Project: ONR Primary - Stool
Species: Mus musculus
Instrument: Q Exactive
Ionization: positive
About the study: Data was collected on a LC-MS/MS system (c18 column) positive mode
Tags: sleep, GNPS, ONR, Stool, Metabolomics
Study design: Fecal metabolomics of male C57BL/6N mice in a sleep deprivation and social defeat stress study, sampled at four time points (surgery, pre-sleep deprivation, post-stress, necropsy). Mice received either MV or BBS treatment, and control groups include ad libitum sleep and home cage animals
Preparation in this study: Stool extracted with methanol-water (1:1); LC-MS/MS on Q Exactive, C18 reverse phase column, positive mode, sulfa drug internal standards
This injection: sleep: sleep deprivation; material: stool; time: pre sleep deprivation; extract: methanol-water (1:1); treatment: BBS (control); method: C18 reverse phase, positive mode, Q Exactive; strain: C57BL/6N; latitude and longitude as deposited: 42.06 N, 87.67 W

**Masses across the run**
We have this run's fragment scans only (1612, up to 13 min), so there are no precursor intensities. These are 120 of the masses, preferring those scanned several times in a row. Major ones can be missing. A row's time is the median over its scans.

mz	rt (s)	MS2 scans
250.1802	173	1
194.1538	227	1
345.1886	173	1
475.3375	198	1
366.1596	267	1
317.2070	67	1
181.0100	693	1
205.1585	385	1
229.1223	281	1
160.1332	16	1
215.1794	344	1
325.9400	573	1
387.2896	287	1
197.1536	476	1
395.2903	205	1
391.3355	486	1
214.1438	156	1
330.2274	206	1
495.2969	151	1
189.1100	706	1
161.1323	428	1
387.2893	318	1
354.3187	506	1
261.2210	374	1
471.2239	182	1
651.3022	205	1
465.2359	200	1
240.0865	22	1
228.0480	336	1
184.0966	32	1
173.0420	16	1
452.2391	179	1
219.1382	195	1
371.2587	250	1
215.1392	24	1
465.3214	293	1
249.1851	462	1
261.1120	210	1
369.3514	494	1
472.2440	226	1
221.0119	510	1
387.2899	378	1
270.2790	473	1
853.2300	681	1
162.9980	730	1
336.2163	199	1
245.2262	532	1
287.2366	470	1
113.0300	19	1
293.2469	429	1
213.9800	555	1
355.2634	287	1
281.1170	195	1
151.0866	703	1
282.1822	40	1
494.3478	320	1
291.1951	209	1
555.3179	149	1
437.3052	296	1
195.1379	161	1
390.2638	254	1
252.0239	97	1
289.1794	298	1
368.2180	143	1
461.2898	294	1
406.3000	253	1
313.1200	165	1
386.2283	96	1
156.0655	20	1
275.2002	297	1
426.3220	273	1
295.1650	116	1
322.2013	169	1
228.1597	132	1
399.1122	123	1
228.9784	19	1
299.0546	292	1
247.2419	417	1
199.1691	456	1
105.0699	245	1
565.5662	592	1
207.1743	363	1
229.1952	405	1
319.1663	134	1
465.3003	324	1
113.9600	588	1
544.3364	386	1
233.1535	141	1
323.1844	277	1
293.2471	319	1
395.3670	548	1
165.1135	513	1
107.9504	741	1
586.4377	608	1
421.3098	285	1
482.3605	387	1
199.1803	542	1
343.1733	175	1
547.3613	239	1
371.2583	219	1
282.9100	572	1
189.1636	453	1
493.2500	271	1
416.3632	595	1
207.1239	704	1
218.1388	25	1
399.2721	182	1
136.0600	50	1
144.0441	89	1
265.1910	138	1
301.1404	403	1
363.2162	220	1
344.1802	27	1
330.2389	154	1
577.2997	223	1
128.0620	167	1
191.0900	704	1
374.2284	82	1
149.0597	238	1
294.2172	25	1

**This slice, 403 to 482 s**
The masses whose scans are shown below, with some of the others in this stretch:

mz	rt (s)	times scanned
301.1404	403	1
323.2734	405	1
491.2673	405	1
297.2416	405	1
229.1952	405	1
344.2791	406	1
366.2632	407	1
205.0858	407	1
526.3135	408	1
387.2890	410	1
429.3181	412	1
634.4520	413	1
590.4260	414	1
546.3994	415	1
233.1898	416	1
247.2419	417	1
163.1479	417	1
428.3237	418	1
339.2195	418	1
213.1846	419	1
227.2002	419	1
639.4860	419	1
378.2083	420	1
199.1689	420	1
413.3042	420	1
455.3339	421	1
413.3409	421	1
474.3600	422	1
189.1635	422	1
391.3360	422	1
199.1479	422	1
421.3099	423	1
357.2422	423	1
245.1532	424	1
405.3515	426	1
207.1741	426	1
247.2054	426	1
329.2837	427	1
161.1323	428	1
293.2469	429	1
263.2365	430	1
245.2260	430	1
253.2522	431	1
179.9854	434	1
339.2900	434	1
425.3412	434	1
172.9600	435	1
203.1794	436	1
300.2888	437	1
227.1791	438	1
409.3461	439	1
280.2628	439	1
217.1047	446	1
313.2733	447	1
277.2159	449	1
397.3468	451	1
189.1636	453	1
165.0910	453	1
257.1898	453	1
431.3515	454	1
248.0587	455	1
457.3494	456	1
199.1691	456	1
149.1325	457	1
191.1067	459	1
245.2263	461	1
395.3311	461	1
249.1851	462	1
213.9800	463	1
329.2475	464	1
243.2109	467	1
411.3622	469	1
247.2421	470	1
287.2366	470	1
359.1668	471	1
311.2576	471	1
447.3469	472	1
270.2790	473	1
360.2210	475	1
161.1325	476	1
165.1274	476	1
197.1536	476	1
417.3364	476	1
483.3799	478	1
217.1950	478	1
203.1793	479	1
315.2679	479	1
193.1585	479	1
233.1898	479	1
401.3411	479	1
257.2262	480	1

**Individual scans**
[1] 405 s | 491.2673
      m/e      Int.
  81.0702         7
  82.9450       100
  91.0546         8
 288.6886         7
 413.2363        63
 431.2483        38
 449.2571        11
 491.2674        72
Losses from the precursor: C2H2O to 449.2571. By mass alone: 91.0546 C7H7+, 81.0702 C6H9+. No confident formula. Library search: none.

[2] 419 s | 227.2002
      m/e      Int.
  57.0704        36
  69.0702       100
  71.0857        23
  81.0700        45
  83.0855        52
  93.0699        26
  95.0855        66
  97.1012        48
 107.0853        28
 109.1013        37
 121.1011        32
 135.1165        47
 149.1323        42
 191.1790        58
Composition C14H27O2+; not identified further.
Annotated peaks: 57.0704 C4H9+ | 69.0702 C5H9+ | 71.0857 C5H11+ | 81.0700 C6H9+ | 83.0855 C6H11+ | 93.0699 C7H9+ | 95.0855 C7H11+ | 97.1012 C7H13+ | 107.0853 C8H11+ | 109.1013 C8H13+ | 121.1011 C9H13+ | 149.1323 C11H17+ | 191.1790 C14H23+ (loss of 2 H2O)

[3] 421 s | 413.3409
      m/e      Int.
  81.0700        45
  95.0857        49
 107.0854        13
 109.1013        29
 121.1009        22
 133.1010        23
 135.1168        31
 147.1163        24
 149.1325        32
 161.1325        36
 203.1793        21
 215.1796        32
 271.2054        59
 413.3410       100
Composition C28H45O2+; not identified further. Likely class: Steroids and steroid derivatives.
Annotated peaks: 81.0700 C6H9+ | 95.0857 C7H11+ | 107.0854 C8H11+ | 109.1013 C8H13+ | 121.1009 C9H13+ | 133.1010 C10H13+ | 135.1168 C10H15+ | 147.1163 C11H15+ | 149.1325 C11H17+ | 161.1325 C12H17+ | 203.1793 C15H23+ | 215.1796 C16H23+ | 271.2054 C19H27O+ | 413.3410 C28H45O2+ precursor

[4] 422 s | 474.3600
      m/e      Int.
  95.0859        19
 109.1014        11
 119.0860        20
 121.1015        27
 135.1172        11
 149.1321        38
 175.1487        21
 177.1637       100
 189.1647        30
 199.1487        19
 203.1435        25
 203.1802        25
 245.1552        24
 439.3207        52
C29H48NO4+; most likely C29H44O4 as [M+NH4]+. No structure assigned.
Chance of each structure for C29H44O4 [M+NH4]+: 0.18 CC(C)=CCCC1=C2C(CC3(C)C2CC(O)C2C4(C)CCC(O)C(C)C4CCC23C)OC1=O | 0.05 CC12CCC(C(=O)O)CC1C1=CC(=O)C3C4(C)CCC(O)C(C)(C)C4CCC3(C)C1(C)CC2 | 0.77 not listed
Annotated peaks: 95.0859 C7H11+ | 109.1014 C8H13+ | 119.0860 C9H11+ | 121.1015 C9H13+ | 135.1172 C10H15+ | 149.1321 C11H17+ | 175.1487 C13H19+ | 177.1637 C13H21+ | 189.1647 C14H21+ | 199.1487 C15H19+ | 203.1435 C14H19O+ | 203.1802 C15H23+ | 439.3207 C29H43O3+ (loss of H2O + NH3)

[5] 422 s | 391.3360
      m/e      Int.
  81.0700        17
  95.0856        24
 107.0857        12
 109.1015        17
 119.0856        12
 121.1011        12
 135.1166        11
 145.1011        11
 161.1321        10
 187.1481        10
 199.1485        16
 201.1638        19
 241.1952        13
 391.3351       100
Composition C29H43+; not identified further. Another ion of the same compound would help confirm this.
Annotated peaks: 81.0700 C6H9+ | 95.0856 C7H11+ | 107.0857 C8H11+ | 109.1015 C8H13+ | 119.0856 C9H11+ | 121.1011 C9H13+ | 135.1166 C10H15+ | 145.1011 C11H13+ | 161.1321 C12H17+ | 187.1481 C14H19+ | 199.1485 C15H19+ | 201.1638 C15H21+ | 241.1952 C18H25+ | 391.3351 C29H43+ precursor

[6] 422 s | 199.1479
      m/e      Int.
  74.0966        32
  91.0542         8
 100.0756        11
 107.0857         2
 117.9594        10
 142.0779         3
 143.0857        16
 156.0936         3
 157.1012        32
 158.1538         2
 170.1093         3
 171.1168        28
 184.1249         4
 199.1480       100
Composition C15H19+; not identified further.
Annotated peaks: 91.0542 C7H7+ | 107.0857 C8H11+ (loss of C7H8) | 142.0779 C11H10+• | 143.0857 C11H11+ (loss of C4H8) | 157.1012 C12H13+ (loss of C3H6) | 171.1168 C13H15+ (loss of C2H4) | 184.1249 C14H16+• | 199.1480 C15H19+ precursor

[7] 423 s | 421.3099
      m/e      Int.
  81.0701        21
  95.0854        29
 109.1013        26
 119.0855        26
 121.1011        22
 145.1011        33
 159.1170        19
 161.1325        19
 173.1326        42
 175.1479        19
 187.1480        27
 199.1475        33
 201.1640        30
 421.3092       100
Composition C29H41O2+; not identified further.
Annotated peaks: 81.0701 C6H9+ | 95.0854 C7H11+ | 109.1013 C8H13+ | 119.0855 C9H11+ | 121.1011 C9H13+ | 145.1011 C11H13+ | 159.1170 C12H15+ | 161.1325 C12H17+ | 173.1326 C13H17+ | 175.1479 C13H19+ | 187.1480 C14H19+ | 199.1475 C15H19+ | 201.1640 C15H21+ | 421.3092 C29H41O2+ precursor

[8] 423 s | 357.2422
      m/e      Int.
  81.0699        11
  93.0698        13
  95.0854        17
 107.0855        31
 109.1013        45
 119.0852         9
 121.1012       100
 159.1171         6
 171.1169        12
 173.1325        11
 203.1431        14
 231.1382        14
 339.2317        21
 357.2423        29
Composition C23H33O3+; not identified further.
Annotated peaks: 81.0699 C6H9+ | 93.0698 C7H9+ | 95.0854 C7H11+ | 107.0855 C8H11+ | 109.1013 C8H13+ | 119.0852 C9H11+ | 121.1012 C9H13+ | 159.1171 C12H15+ | 171.1169 C13H15+ | 173.1325 C13H17+ | 203.1431 C14H19O+ | 231.1382 C15H19O2+ | 339.2317 C23H31O2+ (loss of H2O) | 357.2423 C23H33O3+ precursor

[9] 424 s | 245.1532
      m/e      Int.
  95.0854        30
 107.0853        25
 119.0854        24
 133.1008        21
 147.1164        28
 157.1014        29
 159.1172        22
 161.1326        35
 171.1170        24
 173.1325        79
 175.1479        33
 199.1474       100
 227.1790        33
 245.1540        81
Composition C16H21O2+; not identified further.
Annotated peaks: 95.0854 C7H11+ | 107.0853 C8H11+ | 119.0854 C9H11+ | 133.1008 C10H13+ | 147.1164 C11H15+ (loss of C5H6O2) | 157.1014 C12H13+ (loss of C4H8O2) | 159.1172 C12H15+ (loss of C4H6O2) | 161.1326 C12H17+ (loss of C4H4O2) | 171.1170 C13H15+ (loss of C3H6O2) | 173.1325 C13H17+ (loss of C3H4O2) | 175.1479 C13H19+ (loss of C3H2O2) | 199.1474 C15H19+ (loss of CH2O2) | 245.1540 C16H21O2+ precursor

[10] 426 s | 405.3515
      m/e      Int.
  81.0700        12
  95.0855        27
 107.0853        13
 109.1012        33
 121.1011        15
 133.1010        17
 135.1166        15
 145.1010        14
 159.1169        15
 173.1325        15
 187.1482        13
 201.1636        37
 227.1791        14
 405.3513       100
Composition C30H45+; not identified further.
Annotated peaks: 81.0700 C6H9+ | 95.0855 C7H11+ | 107.0853 C8H11+ | 109.1012 C8H13+ | 121.1011 C9H13+ | 133.1010 C10H13+ | 135.1166 C10H15+ | 145.1010 C11H13+ | 159.1169 C12H15+ | 173.1325 C13H17+ | 187.1482 C14H19+ | 201.1636 C15H21+ | 227.1791 C17H23+ | 405.3513 C30H45+ precursor

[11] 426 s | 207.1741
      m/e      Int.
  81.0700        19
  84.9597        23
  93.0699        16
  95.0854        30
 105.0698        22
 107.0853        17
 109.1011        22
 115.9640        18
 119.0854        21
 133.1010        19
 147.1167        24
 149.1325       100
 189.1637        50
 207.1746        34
Composition C14H23O+; not identified further.
Annotated peaks: 81.0700 C6H9+ | 93.0699 C7H9+ | 95.0854 C7H11+ | 105.0698 C8H9+ | 107.0853 C8H11+ | 109.1011 C8H13+ (loss of C6H10O) | 119.0854 C9H11+ (loss of C5H12O) | 133.1010 C10H13+ (loss of C4H10O) | 147.1167 C11H15+ (loss of C3H8O) | 149.1325 C11H17+ (loss of C3H6O) | 189.1637 C14H21+ (loss of H2O) | 207.1746 C14H23O+ precursor

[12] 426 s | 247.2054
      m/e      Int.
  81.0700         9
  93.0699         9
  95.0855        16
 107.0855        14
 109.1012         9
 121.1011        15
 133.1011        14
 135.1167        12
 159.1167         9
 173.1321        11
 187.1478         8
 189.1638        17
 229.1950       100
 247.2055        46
Composition C17H27O+; not identified further.
Chance of each structure for C17H26O [M+H]+: 0.13 CC(=O)CC1(C)C2CC3(CC=C2C)C(C)CCC13 | 0.03 CCC=CCC=CCC=CCC=CCCC(C)=O (in silico) | 0.84 not listed
Annotated peaks: 81.0700 C6H9+ | 93.0699 C7H9+ | 95.0855 C7H11+ | 107.0855 C8H11+ | 109.1012 C8H13+ | 121.1011 C9H13+ | 133.1011 C10H13+ | 135.1167 C10H15+ | 159.1167 C12H15+ (loss of C5H12O) | 173.1321 C13H17+ (loss of C4H10O) | 187.1478 C14H19+ (loss of C3H8O) | 189.1638 C14H21+ (loss of C3H6O) | 229.1950 C17H25+ (loss of H2O) | 247.2055 C17H27O+ precursor

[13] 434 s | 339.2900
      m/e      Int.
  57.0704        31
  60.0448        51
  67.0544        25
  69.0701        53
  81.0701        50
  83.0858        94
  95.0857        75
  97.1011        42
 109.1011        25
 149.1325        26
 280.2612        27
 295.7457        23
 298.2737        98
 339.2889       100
Composition C21H39O3+; not identified further.
Annotated peaks: 57.0704 C4H9+ | 67.0544 C5H7+ | 69.0701 C5H9+ | 81.0701 C6H9+ | 83.0858 C6H11+ | 95.0857 C7H11+ | 97.1011 C7H13+ | 109.1011 C8H13+ | 149.1325 C11H17+ | 339.2889 C21H39O3+ precursor

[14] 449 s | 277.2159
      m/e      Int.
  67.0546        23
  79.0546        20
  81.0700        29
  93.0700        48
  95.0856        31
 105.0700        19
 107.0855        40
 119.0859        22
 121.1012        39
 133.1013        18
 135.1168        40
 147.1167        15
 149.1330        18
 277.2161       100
Composition C18H29O2+; not identified further.
Annotated peaks: 67.0546 C5H7+ | 79.0546 C6H7+ | 81.0700 C6H9+ | 93.0700 C7H9+ | 95.0856 C7H11+ | 105.0700 C8H9+ | 107.0855 C8H11+ | 119.0859 C9H11+ | 121.1012 C9H13+ | 133.1013 C10H13+ | 135.1168 C10H15+ | 147.1167 C11H15+ | 149.1330 C11H17+ | 277.2161 C18H29O2+ precursor

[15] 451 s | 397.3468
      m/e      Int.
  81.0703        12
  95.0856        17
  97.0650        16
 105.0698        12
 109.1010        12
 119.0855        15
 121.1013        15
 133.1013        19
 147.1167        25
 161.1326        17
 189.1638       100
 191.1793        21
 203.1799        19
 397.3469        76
Composition C28H45O+; not identified further.
Annotated peaks: 81.0703 C6H9+ | 95.0856 C7H11+ | 97.0650 C6H9O+ | 105.0698 C8H9+ | 109.1010 C8H13+ | 119.0855 C9H11+ | 121.1013 C9H13+ | 133.1013 C10H13+ | 147.1167 C11H15+ | 161.1326 C12H17+ | 189.1638 C14H21+ | 191.1793 C14H23+ | 203.1799 C15H23+ | 397.3469 C28H45O+ precursor

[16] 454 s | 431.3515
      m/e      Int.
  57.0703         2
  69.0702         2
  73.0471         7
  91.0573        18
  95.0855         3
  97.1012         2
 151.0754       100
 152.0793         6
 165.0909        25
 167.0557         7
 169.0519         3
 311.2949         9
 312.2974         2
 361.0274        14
Composition C28H47O3+; not identified further.
Chance of each structure for C28H46O3 [M+H]+: 0.07 Cc1c(O)cc2c(c1C)OC(C)(CCCC(C)CCCC(C)CCCC(C)C)CC2=O | 0.05 CC(=CCC1=C(O)C(C)=C(C)C(=O)C1=O)CCCC(C)CCCC(C)CCCC(C)C | 0.03 Cc1c(O)cc2c(c1C)OC(C)(CCCC(C)CCCC(C)CCC1OC1(C)C)CC2 (in silico) | 0.03 Cc1c(O)cc2c(c1C)OC(C)(CCCC(C)CCCC(C)CCCC(C)C=O)CC2 (in silico) | 0.82 not listed
Annotated peaks: 151.0754 C9H11O2+ | 165.0909 C10H13O2+ | 311.2949 C20H39O2+

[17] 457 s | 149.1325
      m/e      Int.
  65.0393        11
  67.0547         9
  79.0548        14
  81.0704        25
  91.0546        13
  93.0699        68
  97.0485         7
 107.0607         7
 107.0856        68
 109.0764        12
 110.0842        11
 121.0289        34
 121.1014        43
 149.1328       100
Composition C11H17+; not identified further.
Annotated peaks: 65.0393 C5H5+ (loss of C6H12) | 67.0547 C5H7+ (loss of C6H10) | 79.0548 C6H7+ (loss of C5H10) | 81.0704 C6H9+ (loss of C5H8) | 91.0546 C7H7+ (loss of C4H10) | 93.0699 C7H9+ (loss of C4H8) | 107.0856 C8H11+ (loss of C3H6) | 121.1014 C9H13+ (loss of C2H4) | 149.1328 C11H17+ precursor

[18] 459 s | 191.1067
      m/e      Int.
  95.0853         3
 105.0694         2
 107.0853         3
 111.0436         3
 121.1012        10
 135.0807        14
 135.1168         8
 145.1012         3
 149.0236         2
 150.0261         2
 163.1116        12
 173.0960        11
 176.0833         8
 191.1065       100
Composition C12H15O2+; not identified further.
Annotated peaks: 95.0853 C7H11+ (loss of C5H4O2) | 105.0694 C8H9+ (loss of C4H6O2) | 107.0853 C8H11+ (loss of C4H4O2) | 111.0436 C6H7O2+ (loss of C6H8) | 121.1012 C9H13+ (loss of C3H2O2) | 135.0807 C9H11O+ (loss of C3H4O) | 135.1168 C10H15+ (loss of C2O2) | 145.1012 C11H13+ (loss of CH2O2) | 163.1116 C11H15O+ (loss of CO) | 173.0960 C12H13O+ (loss of H2O) | 176.0833 C11H12O2+• | 191.1065 C12H15O2+ precursor

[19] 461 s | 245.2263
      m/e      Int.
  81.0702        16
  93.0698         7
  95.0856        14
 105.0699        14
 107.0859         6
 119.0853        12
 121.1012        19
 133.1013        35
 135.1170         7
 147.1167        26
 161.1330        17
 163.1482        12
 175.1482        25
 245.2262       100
Composition C18H29+; not identified further.
Annotated peaks: 81.0702 C6H9+ | 93.0698 C7H9+ | 95.0856 C7H11+ | 105.0699 C8H9+ | 107.0859 C8H11+ | 119.0853 C9H11+ | 121.1012 C9H13+ | 133.1013 C10H13+ | 135.1170 C10H15+ | 147.1167 C11H15+ (loss of C7H14) | 161.1330 C12H17+ (loss of C6H12) | 163.1482 C12H19+ (loss of C6H10) | 175.1482 C13H19+ (loss of C5H10) | 245.2262 C18H29+ precursor

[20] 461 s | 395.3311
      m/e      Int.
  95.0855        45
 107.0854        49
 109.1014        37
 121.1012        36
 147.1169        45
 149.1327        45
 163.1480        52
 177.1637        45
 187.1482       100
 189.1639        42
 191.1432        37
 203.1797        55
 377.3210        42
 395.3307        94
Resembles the [M+H]+ spectrum of 17(21)-Hopen-6-one (CC(C)C1=C2CCC3(C)C(CCC4C5(C)CCCC(C)(C)C5C(=O)CC43C)C2(C)CC1, m/z 425.3778); the precursor differs by -C2H6. Likely C28H42O, observed as [M+H]+. The link is tentative.
Annotated peaks: 95.0855 C7H11+ | 107.0854 C8H11+ | 109.1014 C8H13+ | 121.1012 C9H13+ | 147.1169 C11H15+ | 149.1327 C11H17+ | 163.1480 C12H19+ | 177.1637 C13H21+ | 187.1482 C14H19+ | 189.1639 C14H21+ | 191.1432 C13H19O+ | 203.1797 C15H23+ | 377.3210 C28H41+ (loss of H2O) | 395.3307 C28H43O+ precursor

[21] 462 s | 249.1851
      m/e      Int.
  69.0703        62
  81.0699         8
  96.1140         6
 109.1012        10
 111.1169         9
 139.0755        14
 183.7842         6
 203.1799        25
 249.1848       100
Composition C16H25O2+; not identified further.
Annotated peaks: 69.0703 C5H9+ | 81.0699 C6H9+ | 109.1012 C8H13+ | 111.1169 C8H15+ | 139.0755 C8H11O2+ | 203.1799 C15H23+ (loss of CH2O2) | 249.1848 C16H25O2+ precursor

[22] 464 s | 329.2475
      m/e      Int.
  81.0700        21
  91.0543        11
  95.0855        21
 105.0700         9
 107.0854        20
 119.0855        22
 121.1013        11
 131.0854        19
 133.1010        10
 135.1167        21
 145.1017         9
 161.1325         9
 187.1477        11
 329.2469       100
Composition C22H33O2+; not identified further.
Annotated peaks: 81.0700 C6H9+ | 91.0543 C7H7+ | 95.0855 C7H11+ | 105.0700 C8H9+ | 107.0854 C8H11+ | 119.0855 C9H11+ | 121.1013 C9H13+ | 131.0854 C10H11+ | 133.1010 C10H13+ | 135.1167 C10H15+ | 145.1017 C11H13+ | 161.1325 C12H17+ | 187.1477 C14H19+ | 329.2469 C22H33O2+ precursor

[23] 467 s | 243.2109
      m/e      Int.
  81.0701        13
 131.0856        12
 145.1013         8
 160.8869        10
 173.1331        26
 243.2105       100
Composition C18H27+; not identified further.
Annotated peaks: 81.0701 C6H9+ | 131.0856 C10H11+ | 145.1013 C11H13+ (loss of C7H14) | 173.1331 C13H17+ (loss of C5H10) | 243.2105 C18H27+ precursor

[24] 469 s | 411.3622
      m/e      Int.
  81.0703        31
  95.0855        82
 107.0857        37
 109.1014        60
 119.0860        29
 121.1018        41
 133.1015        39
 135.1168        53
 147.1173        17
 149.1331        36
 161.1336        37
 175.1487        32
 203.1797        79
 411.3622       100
Composition C29H47O+; not identified further. Likely class: Prenol lipids.
Annotated peaks: 81.0703 C6H9+ | 95.0855 C7H11+ | 107.0857 C8H11+ | 109.1014 C8H13+ | 119.0860 C9H11+ | 121.1018 C9H13+ | 133.1015 C10H13+ | 135.1168 C10H15+ | 147.1173 C11H15+ | 149.1331 C11H17+ | 175.1487 C13H19+ | 203.1797 C15H23+ | 411.3622 C29H47O+ precursor

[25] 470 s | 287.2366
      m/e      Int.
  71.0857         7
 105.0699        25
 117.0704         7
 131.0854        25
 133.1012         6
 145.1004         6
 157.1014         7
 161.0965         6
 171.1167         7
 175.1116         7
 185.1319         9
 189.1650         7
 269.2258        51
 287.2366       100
Composition C20H31O+; not identified further.
Annotated peaks: 71.0857 C5H11+ | 105.0699 C8H9+ | 117.0704 C9H9+ | 131.0854 C10H11+ | 133.1012 C10H13+ | 145.1004 C11H13+ | 157.1014 C12H13+ | 161.0965 C11H13O+ | 171.1167 C13H15+ | 175.1116 C12H15O+ | 185.1319 C14H17+ | 269.2258 C20H29+ (loss of H2O) | 287.2366 C20H31O+ precursor

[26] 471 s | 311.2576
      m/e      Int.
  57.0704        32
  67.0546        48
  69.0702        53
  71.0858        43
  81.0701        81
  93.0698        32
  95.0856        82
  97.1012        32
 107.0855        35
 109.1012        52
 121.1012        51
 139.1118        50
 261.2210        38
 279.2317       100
Composition C19H35O3+; not identified further. Likely class: Fatty Acyls.
Annotated peaks: 57.0704 C4H9+ | 67.0546 C5H7+ | 69.0702 C5H9+ | 71.0858 C5H11+ | 81.0701 C6H9+ | 93.0698 C7H9+ | 95.0856 C7H11+ | 97.1012 C7H13+ | 107.0855 C8H11+ | 109.1012 C8H13+ | 121.1012 C9H13+ | 139.1118 C9H15O+ | 261.2210 C18H29O+ | 279.2317 C18H31O2+ (loss of CH4O)

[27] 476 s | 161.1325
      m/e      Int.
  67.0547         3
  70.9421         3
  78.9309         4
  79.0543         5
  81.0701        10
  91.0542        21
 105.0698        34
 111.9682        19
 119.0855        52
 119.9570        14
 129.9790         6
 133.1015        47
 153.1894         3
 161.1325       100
Composition C12H17+; not identified further.
Chance of each structure for C12H18O [M+H-H2O]+: 0.06 CC1(C)C2CC=C(C3(O)CC3)C1C2 | 0.06 2-ethenyl-6-ethylidenebicyclo[2.2.2]octan-2-ol, C=CC1(O)CC2CCC1C(=CC)C2 | 0.88 not listed
Annotated peaks: 67.0547 C5H7+ (loss of C7H10) | 79.0543 C6H7+ (loss of C6H10) | 81.0701 C6H9+ (loss of C6H8) | 91.0542 C7H7+ (loss of C5H10) | 105.0698 C8H9+ (loss of C4H8) | 119.0855 C9H11+ (loss of C3H6) | 133.1015 C10H13+ (loss of C2H4) | 161.1325 C12H17+ precursor

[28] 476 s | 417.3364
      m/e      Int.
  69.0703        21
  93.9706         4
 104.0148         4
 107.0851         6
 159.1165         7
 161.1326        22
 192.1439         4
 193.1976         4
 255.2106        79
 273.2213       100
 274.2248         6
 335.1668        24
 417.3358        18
[M+H]+ of C27H44O3: Tigogenin, CC1CCC2(OC1)OC1CC3C4CCC5CC(O)CCC5(C)C4CCC3(C)C1C2C, or an isomer much like it. Likely class: Prenol lipids.
Chance of each structure for C27H44O3 [M+H]+: 0.47 Tigogenin, CC1CCC2(OC1)OC1CC3C4CCC5CC(O)CCC5(C)C4CCC3(C)C1C2C | 0.04 CC1CCC2(OC1)OC1CC3C4CCC5CCC(O)CC5(C)C4CCC3(C)C1C2C | 0.49 not listed
Annotated peaks: 69.0703 C5H9+ | 107.0851 C8H11+ | 159.1165 C12H15+ | 161.1326 C12H17+ | 255.2106 C19H27+ | 273.2213 C19H29O+ | 417.3358 C27H45O3+ precursor

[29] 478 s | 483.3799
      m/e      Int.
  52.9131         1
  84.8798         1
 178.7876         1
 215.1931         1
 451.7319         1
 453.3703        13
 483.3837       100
Best ion formula, uncertain: C30H52NaO3+.
Chance of each structure for C30H52O3 [M+Na]+: 0.47 Protopanaxadiol, CC(C)=CCCC(C)(O)C1CCC2(C)C1C(O)CC1C3(C)CCC(O)C(C)(C)C3CCC12C | 0.53 not listed
Annotated peaks: 453.3703 C29H50NaO2+ (loss of CH2O) | 483.3837 C30H52NaO3+ precursor

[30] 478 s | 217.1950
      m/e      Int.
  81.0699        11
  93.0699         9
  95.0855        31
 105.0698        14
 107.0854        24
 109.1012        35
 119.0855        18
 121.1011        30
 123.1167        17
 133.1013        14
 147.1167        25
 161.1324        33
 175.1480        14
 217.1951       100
Composition C16H25+; not identified further.
Annotated peaks: 81.0699 C6H9+ | 93.0699 C7H9+ | 95.0855 C7H11+ | 105.0698 C8H9+ | 107.0854 C8H11+ | 109.1012 C8H13+ | 119.0855 C9H11+ (loss of C7H14) | 121.1011 C9H13+ (loss of C7H12) | 123.1167 C9H15+ (loss of C7H10) | 133.1013 C10H13+ (loss of C6H12) | 147.1167 C11H15+ (loss of C5H10) | 161.1324 C12H17+ (loss of C4H8) | 175.1480 C13H19+ (loss of C3H6) | 217.1951 C16H25+ precursor

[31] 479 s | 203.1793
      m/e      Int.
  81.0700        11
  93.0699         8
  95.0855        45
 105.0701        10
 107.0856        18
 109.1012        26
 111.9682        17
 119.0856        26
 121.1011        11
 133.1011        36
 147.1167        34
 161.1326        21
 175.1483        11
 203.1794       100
Composition C15H23+; not identified further.
Annotated peaks: 81.0700 C6H9+ | 93.0699 C7H9+ | 95.0855 C7H11+ | 105.0701 C8H9+ (loss of C7H14) | 107.0856 C8H11+ (loss of C7H12) | 109.1012 C8H13+ (loss of C7H10) | 119.0856 C9H11+ (loss of C6H12) | 121.1011 C9H13+ (loss of C6H10) | 133.1011 C10H13+ (loss of C5H10) | 147.1167 C11H15+ (loss of C4H8) | 161.1326 C12H17+ (loss of C3H6) | 175.1483 C13H19+ (loss of C2H4) | 203.1794 C15H23+ precursor

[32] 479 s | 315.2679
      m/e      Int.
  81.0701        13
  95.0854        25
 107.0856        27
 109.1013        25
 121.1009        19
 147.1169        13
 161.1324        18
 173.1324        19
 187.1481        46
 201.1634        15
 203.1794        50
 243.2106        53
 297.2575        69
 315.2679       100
Composition C22H35O+; not identified further. Likely class: Steroids and steroid derivatives.
Annotated peaks: 81.0701 C6H9+ | 95.0854 C7H11+ | 107.0856 C8H11+ | 109.1013 C8H13+ | 121.1009 C9H13+ | 147.1169 C11H15+ | 161.1324 C12H17+ | 173.1324 C13H17+ | 187.1481 C14H19+ | 201.1634 C15H21+ | 203.1794 C15H23+ | 243.2106 C18H27+ (loss of C4H8O) | 297.2575 C22H33+ (loss of H2O) | 315.2679 C22H35O+ precursor

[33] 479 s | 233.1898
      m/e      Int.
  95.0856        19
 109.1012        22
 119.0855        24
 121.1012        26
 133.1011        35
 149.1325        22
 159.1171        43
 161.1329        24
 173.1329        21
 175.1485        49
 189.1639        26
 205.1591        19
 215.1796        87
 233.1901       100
Composition C16H25O+; not identified further.
Annotated peaks: 95.0856 C7H11+ | 109.1012 C8H13+ | 119.0855 C9H11+ | 121.1012 C9H13+ | 133.1011 C10H13+ | 149.1325 C11H17+ (loss of C5H8O) | 159.1171 C12H15+ (loss of C4H10O) | 161.1329 C12H17+ (loss of C4H8O) | 173.1329 C13H17+ (loss of C3H8O) | 175.1485 C13H19+ (loss of C3H6O) | 189.1639 C14H21+ (loss of C2H4O) | 205.1591 C14H21O+ (loss of C2H4) | 215.1796 C16H23+ (loss of H2O) | 233.1901 C16H25O+ precursor

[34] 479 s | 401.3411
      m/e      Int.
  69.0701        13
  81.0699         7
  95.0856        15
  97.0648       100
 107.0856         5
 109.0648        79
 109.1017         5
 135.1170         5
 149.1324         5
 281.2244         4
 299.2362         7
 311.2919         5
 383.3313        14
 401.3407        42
Composition C27H45O2+; not identified further.
Annotated peaks: 69.0701 C5H9+ | 81.0699 C6H9+ | 95.0856 C7H11+ | 97.0648 C6H9O+ | 107.0856 C8H11+ | 109.0648 C7H9O+ | 109.1017 C8H13+ | 135.1170 C10H15+ | 149.1324 C11H17+ | 299.2362 C21H31O+ | 383.3313 C27H43O+ (loss of H2O) | 401.3407 C27H45O2+ precursor

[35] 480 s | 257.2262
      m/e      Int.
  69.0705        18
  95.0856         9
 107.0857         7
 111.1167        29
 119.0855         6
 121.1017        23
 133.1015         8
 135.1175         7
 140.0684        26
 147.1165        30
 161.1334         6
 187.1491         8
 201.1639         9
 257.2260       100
Composition C19H29+; not identified further.
Annotated peaks: 69.0705 C5H9+ | 95.0856 C7H11+ | 107.0857 C8H11+ | 111.1167 C8H15+ | 119.0855 C9H11+ | 121.1017 C9H13+ | 133.1015 C10H13+ | 135.1175 C10H15+ | 147.1165 C11H15+ | 161.1334 C12H17+ (loss of C7H12) | 187.1491 C14H19+ (loss of C5H10) | 201.1639 C15H21+ (loss of C4H8) | 257.2260 C19H29+ precursor

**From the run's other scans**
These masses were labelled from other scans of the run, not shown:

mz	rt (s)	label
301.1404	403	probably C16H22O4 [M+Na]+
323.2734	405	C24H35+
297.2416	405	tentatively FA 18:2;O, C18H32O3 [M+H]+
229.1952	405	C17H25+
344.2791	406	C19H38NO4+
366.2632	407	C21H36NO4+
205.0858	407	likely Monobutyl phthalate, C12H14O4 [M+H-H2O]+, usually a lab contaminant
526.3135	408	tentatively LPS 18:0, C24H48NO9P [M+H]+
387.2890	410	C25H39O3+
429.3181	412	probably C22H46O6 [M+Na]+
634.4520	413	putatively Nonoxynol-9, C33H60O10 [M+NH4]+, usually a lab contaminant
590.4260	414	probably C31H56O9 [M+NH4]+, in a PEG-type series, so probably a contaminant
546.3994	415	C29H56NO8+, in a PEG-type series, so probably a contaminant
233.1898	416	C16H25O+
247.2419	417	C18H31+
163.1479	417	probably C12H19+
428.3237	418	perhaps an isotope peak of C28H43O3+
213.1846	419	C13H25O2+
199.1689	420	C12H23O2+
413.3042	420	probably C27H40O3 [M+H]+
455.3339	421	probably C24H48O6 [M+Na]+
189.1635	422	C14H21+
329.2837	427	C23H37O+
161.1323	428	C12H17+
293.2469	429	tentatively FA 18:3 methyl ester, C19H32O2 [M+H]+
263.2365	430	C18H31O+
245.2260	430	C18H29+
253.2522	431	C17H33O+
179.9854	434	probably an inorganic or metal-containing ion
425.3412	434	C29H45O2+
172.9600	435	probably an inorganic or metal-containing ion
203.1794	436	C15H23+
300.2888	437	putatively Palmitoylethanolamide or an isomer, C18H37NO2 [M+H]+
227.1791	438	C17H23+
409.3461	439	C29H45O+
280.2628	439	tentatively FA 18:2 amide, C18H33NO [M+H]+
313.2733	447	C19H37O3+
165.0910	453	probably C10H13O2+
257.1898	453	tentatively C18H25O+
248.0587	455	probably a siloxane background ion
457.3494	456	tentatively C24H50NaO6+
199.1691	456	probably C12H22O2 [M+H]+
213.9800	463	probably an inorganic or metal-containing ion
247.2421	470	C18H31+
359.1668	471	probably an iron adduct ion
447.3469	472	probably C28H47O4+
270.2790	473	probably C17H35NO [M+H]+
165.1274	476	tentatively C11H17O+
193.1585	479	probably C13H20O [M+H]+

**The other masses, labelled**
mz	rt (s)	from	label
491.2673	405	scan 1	unknown
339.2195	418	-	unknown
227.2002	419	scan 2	C14H27O2+
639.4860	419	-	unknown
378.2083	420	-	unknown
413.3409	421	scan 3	C28H45O2+
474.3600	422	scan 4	probably C29H44O4 [M+NH4]+
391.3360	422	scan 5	probably C29H43+
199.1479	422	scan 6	C15H19+
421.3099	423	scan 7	C29H41O2+
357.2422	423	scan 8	C23H33O3+
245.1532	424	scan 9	C16H21O2+
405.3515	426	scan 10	C30H45+
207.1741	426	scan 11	C14H23O+
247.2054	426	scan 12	C17H27O+
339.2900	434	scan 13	C21H39O3+
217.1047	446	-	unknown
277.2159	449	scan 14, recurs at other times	C18H29O2+ (perhaps background, or a peak's tail)
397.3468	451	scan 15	C28H45O+
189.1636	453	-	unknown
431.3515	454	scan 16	C28H47O3+
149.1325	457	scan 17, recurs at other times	C11H17+ (perhaps background, or a peak's tail)
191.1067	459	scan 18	C12H15O2+
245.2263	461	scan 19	C18H29+
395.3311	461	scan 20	probably C28H42O [M+H]+
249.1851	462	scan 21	C16H25O2+
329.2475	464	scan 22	C22H33O2+
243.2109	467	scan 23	C18H27+
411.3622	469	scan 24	C29H47O+
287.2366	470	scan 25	C20H31O+
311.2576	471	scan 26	C19H35O3+
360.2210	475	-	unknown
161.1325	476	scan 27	C12H17+
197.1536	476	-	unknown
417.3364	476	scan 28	Tigogenin or an isomer, C27H44O3 [M+H]+
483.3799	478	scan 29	tentatively C30H52NaO3+
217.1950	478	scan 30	C16H25+
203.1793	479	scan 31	C15H23+
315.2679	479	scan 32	C22H35O+
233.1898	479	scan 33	C16H25O+
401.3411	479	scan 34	C27H45O2+
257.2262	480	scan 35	C19H29+